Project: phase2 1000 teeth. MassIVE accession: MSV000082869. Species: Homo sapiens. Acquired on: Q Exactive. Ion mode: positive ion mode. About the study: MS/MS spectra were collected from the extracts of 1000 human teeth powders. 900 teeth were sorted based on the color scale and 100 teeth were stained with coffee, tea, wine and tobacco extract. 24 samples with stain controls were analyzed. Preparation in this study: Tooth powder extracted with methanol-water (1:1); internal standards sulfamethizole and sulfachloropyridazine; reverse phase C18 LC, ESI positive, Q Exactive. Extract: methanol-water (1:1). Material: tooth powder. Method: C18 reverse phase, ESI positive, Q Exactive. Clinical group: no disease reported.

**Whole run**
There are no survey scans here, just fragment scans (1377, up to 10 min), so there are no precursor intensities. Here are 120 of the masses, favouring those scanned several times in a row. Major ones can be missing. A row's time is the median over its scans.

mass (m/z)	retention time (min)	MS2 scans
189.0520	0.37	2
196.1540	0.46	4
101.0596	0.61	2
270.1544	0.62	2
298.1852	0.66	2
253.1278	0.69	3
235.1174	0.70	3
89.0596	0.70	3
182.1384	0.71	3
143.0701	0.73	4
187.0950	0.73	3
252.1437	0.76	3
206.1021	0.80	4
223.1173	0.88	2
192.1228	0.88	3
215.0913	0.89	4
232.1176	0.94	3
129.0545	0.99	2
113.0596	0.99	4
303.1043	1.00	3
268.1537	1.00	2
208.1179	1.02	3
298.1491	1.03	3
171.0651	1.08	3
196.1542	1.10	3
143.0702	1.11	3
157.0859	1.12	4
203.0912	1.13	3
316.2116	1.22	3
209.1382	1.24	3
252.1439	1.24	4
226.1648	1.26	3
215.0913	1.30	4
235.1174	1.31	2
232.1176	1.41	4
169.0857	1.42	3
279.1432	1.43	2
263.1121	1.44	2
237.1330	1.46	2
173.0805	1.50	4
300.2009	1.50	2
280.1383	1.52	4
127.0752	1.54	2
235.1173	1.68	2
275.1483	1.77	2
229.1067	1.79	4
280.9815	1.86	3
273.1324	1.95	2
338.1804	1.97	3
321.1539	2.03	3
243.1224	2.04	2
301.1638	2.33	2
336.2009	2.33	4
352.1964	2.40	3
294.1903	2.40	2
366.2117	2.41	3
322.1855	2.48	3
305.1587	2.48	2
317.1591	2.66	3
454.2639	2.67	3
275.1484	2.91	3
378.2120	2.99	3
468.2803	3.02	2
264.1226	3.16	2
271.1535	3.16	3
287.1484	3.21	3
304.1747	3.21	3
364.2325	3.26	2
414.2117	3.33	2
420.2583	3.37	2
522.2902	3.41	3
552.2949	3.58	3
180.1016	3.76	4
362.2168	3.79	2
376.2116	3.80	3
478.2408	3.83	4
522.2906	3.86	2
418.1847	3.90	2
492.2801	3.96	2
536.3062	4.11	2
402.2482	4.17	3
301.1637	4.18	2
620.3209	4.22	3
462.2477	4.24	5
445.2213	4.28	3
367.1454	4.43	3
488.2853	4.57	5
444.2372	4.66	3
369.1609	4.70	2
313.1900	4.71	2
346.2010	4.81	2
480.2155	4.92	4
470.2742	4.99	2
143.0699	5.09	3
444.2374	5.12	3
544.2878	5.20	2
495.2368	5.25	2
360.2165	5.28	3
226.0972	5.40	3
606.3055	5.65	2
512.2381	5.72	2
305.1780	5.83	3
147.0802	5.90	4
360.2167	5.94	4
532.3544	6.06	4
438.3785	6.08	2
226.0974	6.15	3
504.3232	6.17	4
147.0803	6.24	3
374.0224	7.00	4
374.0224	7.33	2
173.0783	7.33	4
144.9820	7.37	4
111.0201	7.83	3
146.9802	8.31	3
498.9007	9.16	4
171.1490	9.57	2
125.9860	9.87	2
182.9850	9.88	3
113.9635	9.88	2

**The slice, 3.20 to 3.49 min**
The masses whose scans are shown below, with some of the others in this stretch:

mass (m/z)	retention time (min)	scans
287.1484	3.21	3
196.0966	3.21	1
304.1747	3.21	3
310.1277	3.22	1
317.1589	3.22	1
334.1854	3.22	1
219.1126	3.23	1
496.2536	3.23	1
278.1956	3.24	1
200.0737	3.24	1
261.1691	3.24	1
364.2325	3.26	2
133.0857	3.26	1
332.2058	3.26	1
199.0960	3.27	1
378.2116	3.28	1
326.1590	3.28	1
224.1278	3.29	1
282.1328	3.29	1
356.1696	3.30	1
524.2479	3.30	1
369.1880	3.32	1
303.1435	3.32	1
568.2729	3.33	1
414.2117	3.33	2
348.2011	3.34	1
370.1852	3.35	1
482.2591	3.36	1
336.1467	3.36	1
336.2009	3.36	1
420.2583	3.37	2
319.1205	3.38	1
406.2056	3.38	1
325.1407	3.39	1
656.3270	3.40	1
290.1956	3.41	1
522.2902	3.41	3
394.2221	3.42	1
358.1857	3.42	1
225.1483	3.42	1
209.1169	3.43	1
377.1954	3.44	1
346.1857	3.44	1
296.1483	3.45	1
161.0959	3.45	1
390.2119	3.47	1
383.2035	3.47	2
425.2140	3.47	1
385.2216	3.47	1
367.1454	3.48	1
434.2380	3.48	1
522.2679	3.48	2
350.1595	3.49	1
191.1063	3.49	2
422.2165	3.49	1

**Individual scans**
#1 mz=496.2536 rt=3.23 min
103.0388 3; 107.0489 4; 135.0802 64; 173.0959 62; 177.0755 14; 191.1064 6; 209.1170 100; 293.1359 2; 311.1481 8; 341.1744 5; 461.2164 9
C25H38NO9+; most likely C25H34O9 as [M+NH4]+. No structure assigned. Estimated probability 0.99. Class: Benzene and substituted derivatives.
Peak assignments:
- 135.0802: C9H11O+
- 173.0959: C12H13O+
- 177.0755: C7H13O5+
- 191.1064: C12H15O2+
- 209.1170: C12H17O3+
- 311.1481: C16H23O6+
- 461.2164: C25H33O8+ (H2O + NH3 lost)

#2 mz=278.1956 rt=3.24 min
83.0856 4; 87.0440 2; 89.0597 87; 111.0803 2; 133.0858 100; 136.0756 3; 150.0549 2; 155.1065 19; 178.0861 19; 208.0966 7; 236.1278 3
C13H28NO5+; most likely C13H24O5 as [M+NH4]+. No structure assigned. Estimated probability 0.85.
Peak assignments:
- 83.0856: C6H11+
- 89.0597: C4H9O2+
- 133.0858: C6H13O3+

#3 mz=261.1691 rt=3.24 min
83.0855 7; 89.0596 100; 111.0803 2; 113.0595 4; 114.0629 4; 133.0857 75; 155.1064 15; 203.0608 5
Elutes with scan 2, and together they fit one molecule, C13H24O5, as [M+NH4]+ there and [M+H]+ here. The ion is then C13H25O5+.
Peak assignments:
- 83.0855: C6H11+
- 89.0596: C4H9O2+
- 113.0595: C6H9O2+
- 133.0857: C6H13O3+
- 155.1064: C9H15O2+

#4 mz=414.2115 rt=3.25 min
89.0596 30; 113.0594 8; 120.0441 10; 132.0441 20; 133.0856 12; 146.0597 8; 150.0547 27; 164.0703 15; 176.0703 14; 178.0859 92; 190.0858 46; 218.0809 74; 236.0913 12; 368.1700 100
C20H32NO8+; most likely C20H31NO8 as [M+H]+. No structure assigned. Estimated probability 0.98. Class: Benzene and substituted derivatives.
Peak assignments:
- 89.0596: C4H9O2+
- 113.0594: C6H9O2+
- 120.0441: C7H6NO+
- 132.0441: C8H6NO+
- 133.0856: C6H13O3+
- 146.0597: C9H8NO+
- 150.0547: C8H8NO2+
- 164.0703: C9H10NO2+
- 176.0703: C10H10NO2+
- 178.0859: C10H12NO2+
- 190.0858: C11H12NO2+
- 218.0809: C12H12NO3+
- 236.0913: C12H14NO4+
- 368.1700: C18H26NO7+ (C2H6O lost)

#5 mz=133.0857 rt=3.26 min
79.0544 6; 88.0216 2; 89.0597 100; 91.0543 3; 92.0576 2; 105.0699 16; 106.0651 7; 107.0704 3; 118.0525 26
Tentative formulas, best first: C6H13O3+ 0.56. If right, neutral C6H12O3, [M+H]+. If C6H13O3+: fragments: 89.0597 C4H9O2+, 79.0544 C6H7+.

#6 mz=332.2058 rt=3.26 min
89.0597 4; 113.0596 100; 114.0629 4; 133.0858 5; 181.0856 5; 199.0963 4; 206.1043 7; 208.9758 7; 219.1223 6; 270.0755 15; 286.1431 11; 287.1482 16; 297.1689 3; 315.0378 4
Best ion formula, uncertain: C16H30NO6+. Estimated probability 0.70.
Peak assignments:
- 89.0597: C4H9O2+
- 113.0596: C6H9O2+
- 133.0858: C6H13O3+
- 181.0856: C10H13O3+
- 199.0963: C10H15O4+
- 219.1223: C10H19O5+
- 287.1482: C14H23O6+ (C2H7N lost)

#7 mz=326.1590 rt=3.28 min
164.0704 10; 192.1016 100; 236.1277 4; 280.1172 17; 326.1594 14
Best ion formula, uncertain: C16H24NO6+. This scan alone may not settle the call. Estimated probability 0.85.
Peak assignments:
- 164.0704: C9H10NO2+
- 192.1016: C11H14NO2+
- 236.1277: C13H18NO3+ (C3H6O3 lost)
- 280.1172: C14H18NO5+ (C2H6O lost)
- 326.1594: C16H24NO6+ (precursor)

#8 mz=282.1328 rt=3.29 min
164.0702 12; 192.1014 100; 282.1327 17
C14H20NO5+; most likely C14H19NO5 as [M+H]+. No structure assigned. Estimated probability 0.89.
Peak assignments:
- 164.0702: C9H10NO2+
- 192.1014: C11H14NO2+ (C3H6O3 lost)
- 282.1327: C14H20NO5+ (precursor)

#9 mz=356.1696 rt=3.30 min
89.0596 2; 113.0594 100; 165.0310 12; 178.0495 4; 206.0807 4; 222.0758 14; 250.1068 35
Best ion formula, uncertain: C17H26NO7+. Estimated probability 0.69.
Peak assignments:
- 113.0594: C6H9O2+
- 222.0758: C11H12NO4+
- 250.1068: C13H16NO4+

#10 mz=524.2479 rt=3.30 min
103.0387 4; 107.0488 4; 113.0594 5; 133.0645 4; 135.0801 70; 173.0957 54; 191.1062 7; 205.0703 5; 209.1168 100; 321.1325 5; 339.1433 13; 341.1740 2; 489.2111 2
C26H38NO10+; most likely C26H34O10 as [M+NH4]+. No structure assigned. Estimated probability 0.97. Class: Benzene and substituted derivatives.
Peak assignments:
- 113.0594: C6H9O2+
- 135.0801: C9H11O+
- 173.0957: C12H13O+
- 191.1062: C12H15O2+
- 205.0703: C8H13O6+
- 209.1168: C12H17O3+
- 321.1325: C17H21O6+
- 339.1433: C17H23O7+

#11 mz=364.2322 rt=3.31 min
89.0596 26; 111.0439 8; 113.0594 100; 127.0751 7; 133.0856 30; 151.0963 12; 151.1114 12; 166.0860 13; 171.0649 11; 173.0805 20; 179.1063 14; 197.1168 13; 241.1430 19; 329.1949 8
C17H34NO7+; most likely C17H30O7 as [M+NH4]+. No structure assigned. Estimated probability 0.96.
Peak assignments:
- 89.0596: C4H9O2+
- 111.0439: C6H7O2+
- 113.0594: C6H9O2+
- 127.0751: C7H11O2+
- 133.0856: C6H13O3+
- 151.0963: C6H15O4+
- 151.1114: C10H15O+
- 166.0860: C9H12NO2+
- 171.0649: C8H11O4+
- 173.0805: C8H13O4+
- 179.1063: C11H15O2+
- 197.1168: C11H17O3+
- 329.1949: C17H29O6+ (H2O + NH3 lost)

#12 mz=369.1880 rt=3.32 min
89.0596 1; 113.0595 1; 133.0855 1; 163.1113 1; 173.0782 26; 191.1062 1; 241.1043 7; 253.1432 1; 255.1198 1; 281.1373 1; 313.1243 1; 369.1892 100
Elutes with scan 11, and the two masses fit one molecule, C17H30O7, as [M+NH4]+ there and [M+Na]+ here. That would make the ion C17H30NaO7+.
Peak assignments:
- 113.0595: C6H9O2+
- 173.0782: C6H14NaO4+
- 191.1062: C12H15O2+
- 241.1043: C10H18NaO5+
- 369.1892: C17H30NaO7+ (precursor)

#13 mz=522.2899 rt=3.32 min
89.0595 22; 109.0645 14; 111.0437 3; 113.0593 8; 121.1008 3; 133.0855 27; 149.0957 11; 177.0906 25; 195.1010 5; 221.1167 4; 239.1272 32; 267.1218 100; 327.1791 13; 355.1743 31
C24H44NO11+; most likely C24H40O11 as [M+NH4]+. No structure assigned. Estimated probability 0.85.
Peak assignments:
- 89.0595: C4H9O2+
- 109.0645: C7H9O+
- 113.0593: C6H9O2+
- 133.0855: C6H13O3+
- 149.0957: C10H13O+
- 177.0906: C11H13O2+
- 195.1010: C11H15O3+
- 221.1167: C13H17O3+
- 239.1272: C13H19O4+
- 267.1218: C14H19O5+
- 327.1791: C17H27O6+

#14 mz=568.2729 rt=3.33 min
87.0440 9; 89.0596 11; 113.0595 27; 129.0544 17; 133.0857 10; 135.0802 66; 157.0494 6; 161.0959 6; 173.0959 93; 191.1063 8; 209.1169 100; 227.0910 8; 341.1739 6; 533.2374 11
Mass differences fit H2O + NH3 to 533.2374. Low-mass fragments fit 157.0494 C7H9O4+, 135.0802 C9H11O+, 133.0857 C6H13O3+, 129.0544 C6H9O3+, 113.0595 C6H9O2+, 89.0596 C4H9O2+, 87.0440 C4H7O2+. Tentative formulas, best first: C28H42NO11+ 0.27.

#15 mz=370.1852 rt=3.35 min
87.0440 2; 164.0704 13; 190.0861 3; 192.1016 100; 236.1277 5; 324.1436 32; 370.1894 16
Best ion formula, uncertain: C18H28NO7+. This ion alone may not settle the call. Estimated probability 0.64.
Peak assignments:
- 164.0704: C9H10NO2+
- 192.1016: C11H14NO2+
- 236.1277: C13H18NO3+
- 324.1436: C16H22NO6+ (C2H6O lost)
- 370.1894: C18H28NO7+ (precursor)

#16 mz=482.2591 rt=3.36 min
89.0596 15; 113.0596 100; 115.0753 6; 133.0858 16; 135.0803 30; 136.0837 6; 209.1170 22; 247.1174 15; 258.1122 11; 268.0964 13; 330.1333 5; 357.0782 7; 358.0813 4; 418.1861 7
Low-mass fragments fit 135.0803 C9H11O+, 133.0858 C6H13O3+, 115.0753 C6H11O2+, 113.0596 C6H9O2+, 89.0596 C4H9O2+. Commonly read as 133.0858 (polyethylene glycol unit), 89.0596 (polyethylene glycol unit), though other structures fit.

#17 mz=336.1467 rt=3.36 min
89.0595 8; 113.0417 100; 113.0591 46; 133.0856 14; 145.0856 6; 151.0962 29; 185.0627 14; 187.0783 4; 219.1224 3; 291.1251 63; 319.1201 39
Best ion formula, uncertain: C14H26NO6S+. Estimated probability 0.84.
Peak assignments:
- 89.0595: C4H9O2+
- 113.0417: C6H9S+
- 113.0591: C6H9O2+
- 133.0856: C6H13O3+
- 145.0856: C7H13O3+
- 151.0962: C6H15O4+
- 185.0627: C9H13O2S+
- 291.1251: C13H23O5S+ (CH3NO lost)
- 319.1201: C14H23O6S+ (NH3 lost)

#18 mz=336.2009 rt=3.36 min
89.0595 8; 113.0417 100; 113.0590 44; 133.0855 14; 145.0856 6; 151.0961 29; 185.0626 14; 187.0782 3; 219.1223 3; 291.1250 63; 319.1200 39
C15H30NO7+; most likely C15H26O7 as [M+NH4]+. No structure assigned. Much of the strong signal is not assigned to this ion.

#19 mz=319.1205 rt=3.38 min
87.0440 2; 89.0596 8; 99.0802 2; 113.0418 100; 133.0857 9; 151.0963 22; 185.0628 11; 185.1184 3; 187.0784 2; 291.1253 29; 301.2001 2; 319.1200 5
Best ion formula, uncertain: C14H23O6S+. This ion alone may not settle the call. Estimated probability 0.82.
Peak assignments:
- 89.0596: C4H9O2+
- 113.0418: C6H9S+
- 133.0857: C6H13O3+
- 151.0963: C6H15O4+
- 185.0628: C9H13O2S+
- 291.1253: C13H23O5S+ (CO lost)
- 319.1200: C14H23O6S+ (precursor)

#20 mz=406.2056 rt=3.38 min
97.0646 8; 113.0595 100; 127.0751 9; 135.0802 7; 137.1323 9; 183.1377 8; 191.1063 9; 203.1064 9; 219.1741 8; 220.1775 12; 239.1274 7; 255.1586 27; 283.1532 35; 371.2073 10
C18H32NO9+; most likely C18H28O9 as [M+NH4]+. No structure assigned. This scan alone may not settle the call. Estimated probability 0.87.
Peak assignments:
- 97.0646: C6H9O+
- 113.0595: C6H9O2+
- 127.0751: C7H11O2+
- 135.0802: C9H11O+
- 137.1323: C10H17+
- 183.1377: C11H19O2+
- 191.1063: C12H15O2+
- 203.1064: C13H15O2+
- 219.1741: C15H23O+
- 239.1274: C13H19O4+
- 255.1586: C14H23O4+
- 283.1532: C15H23O5+

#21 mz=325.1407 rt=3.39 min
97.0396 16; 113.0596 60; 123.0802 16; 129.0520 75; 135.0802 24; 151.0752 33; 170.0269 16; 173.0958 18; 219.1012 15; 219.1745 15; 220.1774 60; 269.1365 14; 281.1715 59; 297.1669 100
Low-mass fragments fit 135.0802 C9H11O+, 123.0802 C8H11O+, 113.0596 C6H9O2+, 97.0396 C4H5N2O+.

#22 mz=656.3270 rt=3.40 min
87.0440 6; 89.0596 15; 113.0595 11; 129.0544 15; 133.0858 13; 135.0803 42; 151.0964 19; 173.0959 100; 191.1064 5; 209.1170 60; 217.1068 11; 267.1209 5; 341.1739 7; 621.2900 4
Tentative formulas, best first: C32H50NO13+ 0.70. If right, neutral C32H46O13, [M+NH4]+. If C32H50NO13+: assigned ions: 621.2900 C32H45O12+, 341.1739 C21H25O4+, 217.1068 C10H17O5+, 209.1170 C12H17O3+, 191.1064 C12H15O2+, 173.0959 C12H13O+, 151.0964 C6H15O4+, 135.0803 C9H11O+, 133.0858 C6H13O3+, 129.0544 C6H9O3+, 113.0595 C6H9O2+, 89.0596 C4H9O2+, 87.0440 C4H7O2+.

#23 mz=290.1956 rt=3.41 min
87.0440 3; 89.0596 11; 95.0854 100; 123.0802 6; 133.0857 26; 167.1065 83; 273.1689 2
C14H28NO5+; most likely C14H24O5 as [M+NH4]+. No structure assigned. Estimated probability 0.98.
Peak assignments:
- 89.0596: C4H9O2+
- 95.0854: C7H11+
- 123.0802: C8H11O+
- 133.0857: C6H13O3+

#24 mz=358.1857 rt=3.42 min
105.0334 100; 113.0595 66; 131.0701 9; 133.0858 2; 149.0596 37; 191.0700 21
C17H28NO7+; most likely C17H24O7 as [M+NH4]+. No structure assigned. Estimated probability 0.96. Class: Benzene and substituted derivatives.
Peak assignments:
- 105.0334: C7H5O+
- 113.0595: C6H9O2+
- 131.0701: C6H11O3+
- 149.0596: C9H9O2+
- 191.0700: C11H11O3+

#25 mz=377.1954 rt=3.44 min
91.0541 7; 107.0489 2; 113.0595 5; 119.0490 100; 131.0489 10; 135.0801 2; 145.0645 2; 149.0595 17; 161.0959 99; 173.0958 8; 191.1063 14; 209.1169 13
The ion is C21H29O6+. Estimated probability 0.99. Class: Benzene and substituted derivatives.
Peak assignments:
- 91.0541: C7H7+
- 113.0595: C6H9O2+
- 119.0490: C8H7O+
- 131.0489: C9H7O+
- 149.0595: C9H9O2+
- 161.0959: C11H13O+
- 173.0958: C12H13O+
- 191.1063: C12H15O2+
- 209.1169: C12H17O3+

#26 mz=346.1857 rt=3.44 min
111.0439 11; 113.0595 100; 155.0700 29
C16H28NO7+; most likely C16H24O7 as [M+NH4]+. No structure assigned. Estimated probability 0.86.
Peak assignments:
- 111.0439: C6H7O2+
- 113.0595: C6H9O2+
- 155.0700: C8H11O3+

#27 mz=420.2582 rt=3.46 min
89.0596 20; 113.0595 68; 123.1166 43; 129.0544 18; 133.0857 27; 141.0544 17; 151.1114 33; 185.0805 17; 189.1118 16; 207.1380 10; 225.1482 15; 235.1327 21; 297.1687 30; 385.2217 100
C20H38NO8+; most likely C20H34O8 as [M+NH4]+. No structure assigned. Estimated probability 0.97.
Peak assignments:
- 89.0596: C4H9O2+
- 113.0595: C6H9O2+
- 123.1166: C9H15+
- 129.0544: C6H9O3+
- 133.0857: C6H13O3+
- 141.0544: C7H9O3+
- 151.1114: C10H15O+
- 185.0805: C9H13O4+
- 189.1118: C9H17O4+
- 207.1380: C13H19O2+
- 225.1482: C13H21O3+
- 385.2217: C20H33O7+ (H2O + NH3 lost)

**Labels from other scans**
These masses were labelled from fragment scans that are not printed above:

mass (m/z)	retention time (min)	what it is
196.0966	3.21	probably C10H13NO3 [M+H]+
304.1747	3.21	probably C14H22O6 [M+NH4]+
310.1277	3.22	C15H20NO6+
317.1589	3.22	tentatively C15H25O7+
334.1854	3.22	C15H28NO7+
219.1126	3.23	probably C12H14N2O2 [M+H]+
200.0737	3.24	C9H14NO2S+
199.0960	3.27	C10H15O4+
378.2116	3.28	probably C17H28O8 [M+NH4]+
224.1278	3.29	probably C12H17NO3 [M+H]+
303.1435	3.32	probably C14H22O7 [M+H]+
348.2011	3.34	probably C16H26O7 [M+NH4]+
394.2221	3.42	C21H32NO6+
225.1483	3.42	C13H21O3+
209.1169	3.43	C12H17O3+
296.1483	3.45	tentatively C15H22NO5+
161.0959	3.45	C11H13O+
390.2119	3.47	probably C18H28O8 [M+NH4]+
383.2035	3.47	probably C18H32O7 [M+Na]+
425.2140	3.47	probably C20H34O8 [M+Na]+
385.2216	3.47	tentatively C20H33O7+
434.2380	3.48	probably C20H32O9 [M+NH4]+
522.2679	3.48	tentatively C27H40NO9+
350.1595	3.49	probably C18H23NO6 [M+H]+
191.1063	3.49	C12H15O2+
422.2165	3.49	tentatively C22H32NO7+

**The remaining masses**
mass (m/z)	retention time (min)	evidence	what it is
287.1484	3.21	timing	probably [M+H]+ of the molecule that gives 304.1747 (C14H22O6)
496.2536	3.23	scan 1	probably C25H34O9 [M+NH4]+
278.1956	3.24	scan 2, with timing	probably [M+NH4]+ of the molecule that gives 261.1691 (C13H24O5)
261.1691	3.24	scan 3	probably C13H24O5 [M+H]+
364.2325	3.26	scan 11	probably C17H30O7 [M+NH4]+
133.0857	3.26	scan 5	unknown
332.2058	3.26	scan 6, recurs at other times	tentatively C16H30NO6+ (perhaps background, or a peak's tail)
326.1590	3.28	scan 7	tentatively C16H24NO6+, in a PEG-type series, so probably a contaminant
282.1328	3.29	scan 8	probably C14H19NO5 [M+H]+, in a PEG-type series, so probably a contaminant
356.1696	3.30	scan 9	tentatively C17H26NO7+
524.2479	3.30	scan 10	probably C26H34O10 [M+NH4]+
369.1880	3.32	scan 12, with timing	probably [M+Na]+ of the molecule that gives 364.2325 (C17H30O7)
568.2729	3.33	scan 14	unknown
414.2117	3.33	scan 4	probably C20H31NO8 [M+H]+, in a PEG-type series, so probably a contaminant
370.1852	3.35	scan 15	tentatively C18H28NO7+, in a PEG-type series, so probably a contaminant
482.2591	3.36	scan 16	unknown
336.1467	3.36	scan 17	tentatively C14H26NO6S+
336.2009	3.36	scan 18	probably C15H26O7 [M+NH4]+ (the spectrum may be mixed)
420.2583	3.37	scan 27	probably C20H34O8 [M+NH4]+
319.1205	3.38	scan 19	tentatively C14H23O6S+
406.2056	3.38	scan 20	probably C18H28O9 [M+NH4]+
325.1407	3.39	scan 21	unknown
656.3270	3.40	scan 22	unknown
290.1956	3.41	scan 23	probably C14H24O5 [M+NH4]+
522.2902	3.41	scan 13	probably C24H40O11 [M+NH4]+
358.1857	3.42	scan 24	probably C17H24O7 [M+NH4]+
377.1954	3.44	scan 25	C21H29O6+
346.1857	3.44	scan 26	probably C16H24O7 [M+NH4]+
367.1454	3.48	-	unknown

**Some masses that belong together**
- At 3.21 min, 2 masses probably come from one molecule, C14H22O6: 304.1747 [M+NH4]+ and 287.1484 [M+H]+.
- At 3.24 min, 2 masses probably come from one molecule, C13H24O5: 261.1691 [M+H]+ and 278.1956 [M+NH4]+.
- At 3.26 min, 2 masses probably come from one molecule, C17H30O7: 364.2325 [M+NH4]+ and 369.1880 [M+Na]+.